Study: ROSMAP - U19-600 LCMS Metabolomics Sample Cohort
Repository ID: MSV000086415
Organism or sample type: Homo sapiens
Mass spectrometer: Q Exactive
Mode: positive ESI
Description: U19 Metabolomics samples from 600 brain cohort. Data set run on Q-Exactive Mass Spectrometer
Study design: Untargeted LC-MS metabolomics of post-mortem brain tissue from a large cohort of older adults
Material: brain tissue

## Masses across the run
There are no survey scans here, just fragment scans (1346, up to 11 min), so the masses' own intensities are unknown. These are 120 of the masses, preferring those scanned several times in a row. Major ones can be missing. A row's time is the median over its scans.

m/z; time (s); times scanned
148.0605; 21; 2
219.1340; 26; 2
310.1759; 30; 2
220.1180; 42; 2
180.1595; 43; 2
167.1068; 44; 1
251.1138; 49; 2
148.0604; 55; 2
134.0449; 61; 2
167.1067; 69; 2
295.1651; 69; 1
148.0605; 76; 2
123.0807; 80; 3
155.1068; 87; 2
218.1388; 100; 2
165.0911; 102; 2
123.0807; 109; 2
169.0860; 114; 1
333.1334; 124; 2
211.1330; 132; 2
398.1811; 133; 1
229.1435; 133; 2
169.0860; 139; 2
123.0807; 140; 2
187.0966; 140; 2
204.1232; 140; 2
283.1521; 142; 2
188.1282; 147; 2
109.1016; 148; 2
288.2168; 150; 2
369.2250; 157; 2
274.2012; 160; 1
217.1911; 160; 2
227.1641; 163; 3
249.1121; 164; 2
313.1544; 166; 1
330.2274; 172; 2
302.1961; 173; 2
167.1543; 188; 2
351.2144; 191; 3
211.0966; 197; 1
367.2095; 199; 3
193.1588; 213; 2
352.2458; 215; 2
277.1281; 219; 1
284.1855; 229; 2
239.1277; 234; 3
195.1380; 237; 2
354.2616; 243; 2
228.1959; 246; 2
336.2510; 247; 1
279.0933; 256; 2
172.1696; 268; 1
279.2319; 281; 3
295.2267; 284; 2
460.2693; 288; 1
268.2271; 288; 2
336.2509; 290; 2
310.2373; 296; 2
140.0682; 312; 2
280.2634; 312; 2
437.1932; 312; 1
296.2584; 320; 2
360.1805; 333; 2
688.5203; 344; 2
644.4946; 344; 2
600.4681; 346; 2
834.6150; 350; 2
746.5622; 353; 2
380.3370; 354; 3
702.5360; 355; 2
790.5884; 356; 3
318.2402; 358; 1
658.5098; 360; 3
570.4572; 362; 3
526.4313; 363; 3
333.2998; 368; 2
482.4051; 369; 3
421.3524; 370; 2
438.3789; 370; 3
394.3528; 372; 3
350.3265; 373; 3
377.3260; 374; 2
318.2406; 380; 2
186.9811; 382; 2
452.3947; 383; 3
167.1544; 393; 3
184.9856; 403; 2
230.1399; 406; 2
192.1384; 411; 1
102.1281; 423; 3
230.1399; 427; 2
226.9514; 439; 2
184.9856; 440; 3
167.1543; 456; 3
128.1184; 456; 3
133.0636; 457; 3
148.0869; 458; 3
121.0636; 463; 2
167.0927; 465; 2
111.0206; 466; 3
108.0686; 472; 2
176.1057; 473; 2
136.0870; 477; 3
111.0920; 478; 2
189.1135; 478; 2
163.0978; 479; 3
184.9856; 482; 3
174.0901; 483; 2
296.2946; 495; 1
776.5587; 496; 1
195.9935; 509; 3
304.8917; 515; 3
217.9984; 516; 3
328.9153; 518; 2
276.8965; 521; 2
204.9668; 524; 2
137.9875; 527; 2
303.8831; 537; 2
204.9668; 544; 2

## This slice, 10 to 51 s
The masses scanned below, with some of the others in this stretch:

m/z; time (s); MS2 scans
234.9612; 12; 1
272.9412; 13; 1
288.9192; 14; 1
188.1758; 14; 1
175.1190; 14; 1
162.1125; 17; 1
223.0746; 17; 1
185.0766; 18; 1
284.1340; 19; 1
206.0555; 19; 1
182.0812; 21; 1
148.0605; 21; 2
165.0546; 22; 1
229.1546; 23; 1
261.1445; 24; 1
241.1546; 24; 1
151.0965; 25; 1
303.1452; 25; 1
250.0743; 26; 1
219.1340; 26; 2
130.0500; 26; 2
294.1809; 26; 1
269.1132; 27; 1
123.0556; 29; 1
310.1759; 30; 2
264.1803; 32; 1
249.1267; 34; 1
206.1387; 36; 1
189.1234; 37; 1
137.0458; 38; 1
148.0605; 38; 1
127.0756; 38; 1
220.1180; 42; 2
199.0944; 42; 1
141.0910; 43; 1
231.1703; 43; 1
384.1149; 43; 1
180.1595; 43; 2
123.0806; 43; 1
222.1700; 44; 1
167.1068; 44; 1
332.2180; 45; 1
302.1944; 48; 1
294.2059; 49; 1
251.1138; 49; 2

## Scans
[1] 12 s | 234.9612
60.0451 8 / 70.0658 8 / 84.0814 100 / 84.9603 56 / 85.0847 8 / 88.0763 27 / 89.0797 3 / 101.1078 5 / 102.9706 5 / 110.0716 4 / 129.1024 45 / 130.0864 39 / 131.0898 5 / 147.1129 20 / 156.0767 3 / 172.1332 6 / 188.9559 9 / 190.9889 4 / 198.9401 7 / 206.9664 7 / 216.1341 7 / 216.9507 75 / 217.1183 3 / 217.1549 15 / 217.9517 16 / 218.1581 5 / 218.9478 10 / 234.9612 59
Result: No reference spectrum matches. No formula scored well. Neutral losses: H2O to 216.9507.

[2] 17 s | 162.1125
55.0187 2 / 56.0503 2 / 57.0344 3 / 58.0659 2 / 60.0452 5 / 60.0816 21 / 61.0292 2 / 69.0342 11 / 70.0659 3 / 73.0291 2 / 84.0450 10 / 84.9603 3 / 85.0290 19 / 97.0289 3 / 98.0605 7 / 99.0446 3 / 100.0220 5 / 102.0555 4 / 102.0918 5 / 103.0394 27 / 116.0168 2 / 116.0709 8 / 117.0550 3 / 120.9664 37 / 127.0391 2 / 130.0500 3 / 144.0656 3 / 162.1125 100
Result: Ion formula C7H16NO3+; adduct and structure open.
Assigned peaks: 55.0187: C3H3O+; 56.0503: C3H6N+; 57.0344: C3H5O+; 58.0659: C3H8N+; 60.0452: C2H6NO+; 60.0816: C3H10N+; 61.0292: C2H5O2+; 69.0342: C4H5O+; 70.0659: C4H8N+ (C3H8O3 lost); 73.0291: C3H5O2+ (C4H11NO lost); 84.0450: C4H6NO+; 85.0290: C4H5O2+; 98.0605: C5H8NO+; 99.0446: C5H7O2+; 102.0555: C4H8NO2+ (C3H8O lost); 102.0918: C5H12NO+ (C2H4O2 lost); 103.0394: C4H7O3+ (C3H9N lost); 116.0709: C5H10NO2+ (C2H6O lost); 117.0550: C5H9O3+ (C2H7N lost); 162.1125: C7H16NO3+ precursor

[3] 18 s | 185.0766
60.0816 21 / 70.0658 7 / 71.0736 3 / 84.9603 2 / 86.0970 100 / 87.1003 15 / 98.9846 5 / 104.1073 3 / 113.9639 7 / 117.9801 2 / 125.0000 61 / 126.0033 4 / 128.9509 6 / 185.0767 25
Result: Ion formula C5H15NO4P+; adduct and structure open. The selected precursor is its M+1 isotope peak.

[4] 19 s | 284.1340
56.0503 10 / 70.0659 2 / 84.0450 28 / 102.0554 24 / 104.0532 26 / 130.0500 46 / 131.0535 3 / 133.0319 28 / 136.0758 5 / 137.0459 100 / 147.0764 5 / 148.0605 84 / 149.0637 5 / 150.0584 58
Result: Ion formula C10H22NO8+; adduct and structure open. Another ion of the same compound would help confirm this.

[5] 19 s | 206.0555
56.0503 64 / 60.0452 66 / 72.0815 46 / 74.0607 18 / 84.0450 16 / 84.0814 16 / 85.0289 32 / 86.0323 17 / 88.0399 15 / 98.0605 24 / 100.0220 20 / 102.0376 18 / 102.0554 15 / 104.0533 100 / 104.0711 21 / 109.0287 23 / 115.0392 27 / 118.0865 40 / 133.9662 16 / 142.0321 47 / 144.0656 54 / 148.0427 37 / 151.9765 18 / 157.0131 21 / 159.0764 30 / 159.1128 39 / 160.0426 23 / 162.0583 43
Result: Best ion formula, uncertain: C5H14NNaO4P+. This scan alone may not settle the call. Some main peaks are unassigned, so the spectrum may be mixed.

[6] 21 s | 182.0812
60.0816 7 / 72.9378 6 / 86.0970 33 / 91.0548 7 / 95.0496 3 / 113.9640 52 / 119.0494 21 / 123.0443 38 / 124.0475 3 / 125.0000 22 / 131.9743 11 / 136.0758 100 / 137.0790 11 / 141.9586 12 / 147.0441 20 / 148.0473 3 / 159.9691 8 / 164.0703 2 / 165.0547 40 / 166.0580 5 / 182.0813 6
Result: C9H11NO3, seen as [M+H]+; assigned to Tyrosine, NC(Cc1ccc(O)cc1)C(=O)O.
Structure candidates for C9H11NO3 [M+H]+, most likely first: Tyrosine, NC(Cc1ccc(O)cc1)C(=O)O, p=0.92; not listed, p=0.08
Assigned peaks: 91.0548: C7H7+ benzyl/tropylium; 119.0494: C8H7O+ (CH5NO2 lost); 123.0443: C7H7O2+ (C2H5NO lost); 136.0758: C8H10NO+ tyrosine immonium; 147.0441: C9H7O2+ (H2O + NH3 lost); 165.0547: C9H9O3+ (NH3 lost); 182.0813: C9H12NO3+ precursor

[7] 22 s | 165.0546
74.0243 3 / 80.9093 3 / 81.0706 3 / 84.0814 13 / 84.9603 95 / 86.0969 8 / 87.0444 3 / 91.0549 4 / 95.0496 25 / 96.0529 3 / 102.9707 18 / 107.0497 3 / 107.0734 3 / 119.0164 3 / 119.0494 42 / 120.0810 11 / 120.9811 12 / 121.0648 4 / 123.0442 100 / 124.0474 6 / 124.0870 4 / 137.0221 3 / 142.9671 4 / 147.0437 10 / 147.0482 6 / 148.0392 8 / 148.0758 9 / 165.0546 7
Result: Comes out with scan 6, and the two masses fit one molecule, C9H11NO3, as [M+H]+ there and [M+H-NH3]+ here. Going by this scan only: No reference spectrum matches. No formula scored well. Neutral losses: C2H2O to 123.0442, CH2O2 to 119.0494. Fragments with one fitting formula: 123.0442 C7H7O2+, 95.0496 C6H7O+, 86.0969 C5H12N+.

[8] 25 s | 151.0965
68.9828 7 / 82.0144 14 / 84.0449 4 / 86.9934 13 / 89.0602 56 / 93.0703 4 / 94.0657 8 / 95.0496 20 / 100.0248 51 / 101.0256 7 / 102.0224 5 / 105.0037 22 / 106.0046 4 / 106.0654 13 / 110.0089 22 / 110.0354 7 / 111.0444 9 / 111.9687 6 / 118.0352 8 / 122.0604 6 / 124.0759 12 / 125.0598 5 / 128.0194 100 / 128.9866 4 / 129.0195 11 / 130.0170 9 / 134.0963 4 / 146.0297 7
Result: Ion formula C6H15O4+; adduct and structure open. Some main peaks are unassigned, so the spectrum may be mixed.

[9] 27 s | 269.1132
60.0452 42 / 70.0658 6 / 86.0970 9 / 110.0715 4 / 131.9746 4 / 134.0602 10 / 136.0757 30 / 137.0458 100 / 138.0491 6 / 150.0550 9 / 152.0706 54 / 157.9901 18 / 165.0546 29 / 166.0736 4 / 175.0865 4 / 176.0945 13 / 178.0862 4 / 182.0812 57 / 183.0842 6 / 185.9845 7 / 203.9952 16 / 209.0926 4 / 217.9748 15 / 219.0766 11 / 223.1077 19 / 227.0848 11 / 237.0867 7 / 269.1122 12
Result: Best ion formula, uncertain: C12H17N2O5+.
Assigned peaks: 60.0452: C2H6NO+; 70.0658: C4H8N+; 86.0970: C5H12N+; 134.0602: C8H8NO+; 136.0757: C8H10NO+; 150.0550: C8H8NO2+; 152.0706: C8H10NO2+; 165.0546: C9H9O3+; 176.0945: C10H12N2O+•; 178.0862: C10H12NO2+ (C2H5NO3 lost); 182.0812: C9H12NO3+ (C3H5NO2 lost); 219.0766: C11H11N2O3+; 223.1077: C11H15N2O3+ (CH2O2 lost); 237.0867: C11H13N2O4+ (CH4O lost); 269.1122: C12H17N2O5+ precursor

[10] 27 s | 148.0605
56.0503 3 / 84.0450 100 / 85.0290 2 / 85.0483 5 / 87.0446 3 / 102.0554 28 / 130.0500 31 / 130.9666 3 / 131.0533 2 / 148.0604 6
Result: glutamic acid, C5H9NO4, [M+H]+, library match (level 2). SMILES C(CC(=O)O)C(N)C(=O)O.
Assigned peaks: 56.0503: C3H6N+ (C2H4O4 lost); 84.0450: C4H6NO+ (CH2O2 + H2O lost); 85.0290: C4H5O2+ (CH5NO2 lost); 102.0554: C4H8NO2+ (CH2O2 lost); 130.0500: C5H8NO3+ (H2O lost); 148.0604: C5H10NO4+ precursor

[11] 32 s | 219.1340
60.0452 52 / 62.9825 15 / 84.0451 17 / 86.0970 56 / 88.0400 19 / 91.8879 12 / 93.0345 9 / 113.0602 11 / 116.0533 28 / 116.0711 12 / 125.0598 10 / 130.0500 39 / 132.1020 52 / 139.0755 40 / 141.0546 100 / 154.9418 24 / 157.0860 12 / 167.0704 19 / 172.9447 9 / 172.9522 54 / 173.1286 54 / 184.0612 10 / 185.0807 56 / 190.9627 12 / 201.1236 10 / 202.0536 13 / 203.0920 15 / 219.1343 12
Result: Likely formula C9H18N2O4 ([M+H]+, ion C9H19N2O4+).
Assigned peaks: 60.0452: C2H6NO+; 84.0451: C4H6NO+; 86.0970: C5H12N+; 88.0400: C3H6NO2+; 93.0345: C6H5O+; 113.0602: C6H9O2+; 116.0711: C5H10NO2+; 125.0598: C7H9O2+; 130.0500: C5H8NO3+ (C4H11NO lost); 132.1020: C6H14NO2+ (C3H5NO2 lost); 139.0755: C8H11O2+; 141.0546: C7H9O3+; 157.0860: C8H13O3+ (CH6N2O lost); 173.1286: C8H17N2O2+ (CH2O2 lost); 201.1236: C9H17N2O3+ (H2O lost); 219.1343: C9H19N2O4+ precursor

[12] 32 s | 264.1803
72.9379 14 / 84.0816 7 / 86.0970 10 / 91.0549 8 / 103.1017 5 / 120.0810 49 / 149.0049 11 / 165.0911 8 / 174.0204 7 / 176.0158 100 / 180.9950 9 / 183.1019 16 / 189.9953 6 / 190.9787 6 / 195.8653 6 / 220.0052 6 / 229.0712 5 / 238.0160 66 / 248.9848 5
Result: Best ion formula, uncertain: C12H26NO5+. This spectrum alone may not be enough to confirm it. Some main peaks are unassigned, so the spectrum may be mixed.

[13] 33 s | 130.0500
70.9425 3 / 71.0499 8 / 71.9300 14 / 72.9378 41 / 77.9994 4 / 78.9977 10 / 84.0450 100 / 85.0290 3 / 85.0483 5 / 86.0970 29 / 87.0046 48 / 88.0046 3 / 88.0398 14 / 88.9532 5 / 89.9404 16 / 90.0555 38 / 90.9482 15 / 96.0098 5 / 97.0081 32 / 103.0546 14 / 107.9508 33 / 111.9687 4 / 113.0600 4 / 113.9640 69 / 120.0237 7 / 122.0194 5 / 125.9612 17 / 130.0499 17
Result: Best ion formula, uncertain: C5H8NO3+. Some main peaks are unassigned, so the spectrum may be mixed.

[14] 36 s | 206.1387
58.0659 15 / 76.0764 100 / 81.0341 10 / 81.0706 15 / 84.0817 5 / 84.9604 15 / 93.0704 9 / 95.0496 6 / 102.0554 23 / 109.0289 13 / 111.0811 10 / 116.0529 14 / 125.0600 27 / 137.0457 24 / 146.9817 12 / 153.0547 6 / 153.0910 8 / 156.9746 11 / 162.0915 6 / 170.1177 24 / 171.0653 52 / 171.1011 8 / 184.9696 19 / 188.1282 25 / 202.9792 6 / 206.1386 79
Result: Likely Dexpanthenol, CC(C)(CO)C(O)C(=O)NCCCO or a close isomer (C9H19NO4, [M+H]+).
Structure candidates for C9H19NO4 [M+H]+, most likely first: Dexpanthenol, CC(C)(CO)C(O)C(=O)NCCCO, p=0.34; CC(C)(CO)C(O)C(=O)OCCCN (in silico), p=0.05; not listed, p=0.61
Assigned peaks: 58.0659: C3H8N+; 76.0764: C3H10NO+; 81.0341: C5H5O+; 81.0706: C6H9+; 84.0817: C5H10N+; 93.0704: C7H9+; 95.0496: C6H7O+; 102.0554: C4H8NO2+; 109.0289: C6H5O2+; 111.0811: C7H11O+; 125.0600: C7H9O2+; 153.0910: C9H13O2+ (2 H2O + NH3 lost); 170.1177: C9H16NO2+ (2 H2O lost); 171.1011: C9H15O3+ (H2O + NH3 lost); 188.1282: C9H18NO3+ (H2O lost); 206.1386: C9H20NO4+ precursor

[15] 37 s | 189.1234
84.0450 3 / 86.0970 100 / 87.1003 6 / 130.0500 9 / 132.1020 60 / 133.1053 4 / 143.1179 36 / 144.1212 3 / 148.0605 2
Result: Likely formula C8H16N2O3 ([M+H]+, ion C8H17N2O3+).
Assigned peaks: 86.0970: C5H12N+; 130.0500: C5H8NO3+ (C3H9N lost); 132.1020: C6H14NO2+ (C2H3NO lost); 143.1179: C7H15N2O+ (CH2O2 lost)

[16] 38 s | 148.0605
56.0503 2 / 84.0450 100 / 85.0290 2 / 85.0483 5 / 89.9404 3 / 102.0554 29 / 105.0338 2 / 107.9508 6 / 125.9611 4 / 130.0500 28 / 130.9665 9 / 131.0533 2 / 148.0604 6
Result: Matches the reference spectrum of glutamic acid. Formula C5H9NO4, ion [M+H]+, structure NC(CCC(=O)O)C(=O)O.
Assigned peaks: 56.0503: C3H6N+ (C2H4O4 lost); 84.0450: C4H6NO+ (CH2O2 + H2O lost); 85.0290: C4H5O2+ (CH5NO2 lost); 102.0554: C4H8NO2+ (CH2O2 lost); 130.0500: C5H8NO3+ (H2O lost); 148.0604: C5H10NO4+ precursor

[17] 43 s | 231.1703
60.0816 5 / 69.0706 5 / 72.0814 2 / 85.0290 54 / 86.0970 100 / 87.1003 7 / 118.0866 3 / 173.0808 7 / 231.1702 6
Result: Likely formula C11H22N2O3 ([M+H]+, ion C11H23N2O3+).
Structure candidates for C11H22N2O3 [M+H]+, most likely first: H-Ile-Val-OH, CCC(C)C(N)C(=O)NC(C(=O)O)C(C)C, p=0.11; Leucylvaline, CC(C)CC(N)C(=O)NC(C(=O)O)C(C)C, p=0.05; not listed, p=0.84
Assigned peaks: 60.0816: C3H10N+; 69.0706: C5H9+; 85.0290: C4H5O2+; 86.0970: C5H12N+; 231.1702: C11H23N2O3+ precursor

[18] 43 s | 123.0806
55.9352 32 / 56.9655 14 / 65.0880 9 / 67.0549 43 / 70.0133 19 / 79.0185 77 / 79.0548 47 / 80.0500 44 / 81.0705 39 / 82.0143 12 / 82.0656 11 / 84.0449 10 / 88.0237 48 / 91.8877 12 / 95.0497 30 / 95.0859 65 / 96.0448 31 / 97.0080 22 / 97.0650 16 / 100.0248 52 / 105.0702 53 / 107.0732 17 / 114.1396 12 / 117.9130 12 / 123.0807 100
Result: Likely formula C8H10O ([M+H]+, ion C8H11O+).
Structure candidates for C8H10O [M+H]+, most likely first: 1-Phenylethanol, CC(O)c1ccccc1, p=0.12; 2-Phenylethanol, OCCc1ccccc1, p=0.05; 2-Methylbenzyl alcohol, Cc1ccccc1CO, p=0.05; not listed, p=0.78
Assigned peaks: 67.0549: C5H7+ (C3H4O lost); 79.0185: C5H3O+ (C3H8 lost); 79.0548: C6H7+ (C2H4O lost); 81.0705: C6H9+ (C2H2O lost); 95.0497: C6H7O+ (C2H4 lost); 95.0859: C7H11+ (CO lost); 97.0650: C6H9O+ (C2H2 lost); 105.0702: C8H9+ (H2O lost); 123.0807: C8H11O+ precursor

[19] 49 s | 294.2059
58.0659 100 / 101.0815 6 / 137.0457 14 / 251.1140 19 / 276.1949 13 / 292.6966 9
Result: Likely formula C17H27NO3 ([M+H]+, ion C17H28NO3+).
Structure candidates for C17H27NO3 [M+H]+, most likely first: CC1=C2CCC(C)(O)C2C2OC(=O)C(CN(C)C)C2CC1, p=0.21; DMAPT, CC1=CCCC2(C)OC2C2OC(=O)C(CN(C)C)C2CC1, p=0.10; CCNCC1C(=O)OC2C1CCC(C)=CCCC1(C)OC21, p=0.04; not listed, p=0.65
Assigned peaks: 58.0659: C3H8N+

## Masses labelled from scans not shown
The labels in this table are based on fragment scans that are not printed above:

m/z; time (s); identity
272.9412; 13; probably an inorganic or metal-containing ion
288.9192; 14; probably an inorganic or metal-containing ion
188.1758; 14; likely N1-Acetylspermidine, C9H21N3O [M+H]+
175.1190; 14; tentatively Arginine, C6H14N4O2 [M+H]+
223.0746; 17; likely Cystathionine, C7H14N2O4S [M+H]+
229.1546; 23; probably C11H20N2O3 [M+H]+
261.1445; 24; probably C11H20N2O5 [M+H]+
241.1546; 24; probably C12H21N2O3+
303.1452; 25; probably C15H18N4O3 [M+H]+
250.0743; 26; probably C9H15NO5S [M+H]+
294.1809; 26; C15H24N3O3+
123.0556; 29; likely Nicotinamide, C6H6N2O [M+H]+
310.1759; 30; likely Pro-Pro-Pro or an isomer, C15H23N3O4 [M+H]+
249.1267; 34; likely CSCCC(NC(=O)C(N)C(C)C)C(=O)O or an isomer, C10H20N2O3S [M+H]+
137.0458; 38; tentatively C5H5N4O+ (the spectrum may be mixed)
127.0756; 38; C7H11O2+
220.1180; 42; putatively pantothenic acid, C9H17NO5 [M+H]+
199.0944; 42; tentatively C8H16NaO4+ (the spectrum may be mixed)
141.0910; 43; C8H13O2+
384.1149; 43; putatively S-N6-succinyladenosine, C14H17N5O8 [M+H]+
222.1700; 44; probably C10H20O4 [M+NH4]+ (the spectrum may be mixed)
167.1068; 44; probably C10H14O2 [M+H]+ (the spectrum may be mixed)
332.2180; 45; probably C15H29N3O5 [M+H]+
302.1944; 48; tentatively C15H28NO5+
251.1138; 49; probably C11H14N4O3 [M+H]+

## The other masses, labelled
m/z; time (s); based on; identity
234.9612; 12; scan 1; not assigned
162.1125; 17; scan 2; C7H16NO3+
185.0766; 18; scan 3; perhaps an isotope peak of C5H15NO4P+
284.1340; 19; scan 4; probably C10H22NO8+
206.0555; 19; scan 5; tentatively C5H14NNaO4P+ (the spectrum may be mixed)
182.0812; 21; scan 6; Tyrosine, C9H11NO3 [M+H]+
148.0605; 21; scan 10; putatively glutamic acid, C5H9NO4 [M+H]+
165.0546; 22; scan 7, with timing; probably [M+H-NH3]+ of the molecule that gives 182.0812 (Tyrosine)
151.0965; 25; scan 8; probably C6H15O4+ (the spectrum may be mixed)
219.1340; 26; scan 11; probably C9H18N2O4 [M+H]+
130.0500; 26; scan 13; tentatively C5H8NO3+ (the spectrum may be mixed)
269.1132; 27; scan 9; tentatively C12H17N2O5+
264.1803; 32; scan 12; tentatively C12H26NO5+ (the spectrum may be mixed)
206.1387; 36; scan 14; likely Dexpanthenol or an isomer, C9H19NO4 [M+H]+
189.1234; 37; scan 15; probably C8H16N2O3 [M+H]+
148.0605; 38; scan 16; putatively glutamic acid, C5H9NO4 [M+H]+
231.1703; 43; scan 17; probably C11H22N2O3 [M+H]+
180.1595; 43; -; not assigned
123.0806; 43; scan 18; probably C8H10O [M+H]+
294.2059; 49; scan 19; probably C17H27NO3 [M+H]+

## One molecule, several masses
- At 21 s, 2 masses probably come from one molecule, Tyrosine (C9H11NO3): 182.0812 [M+H]+ and 165.0546 [M+H-NH3]+.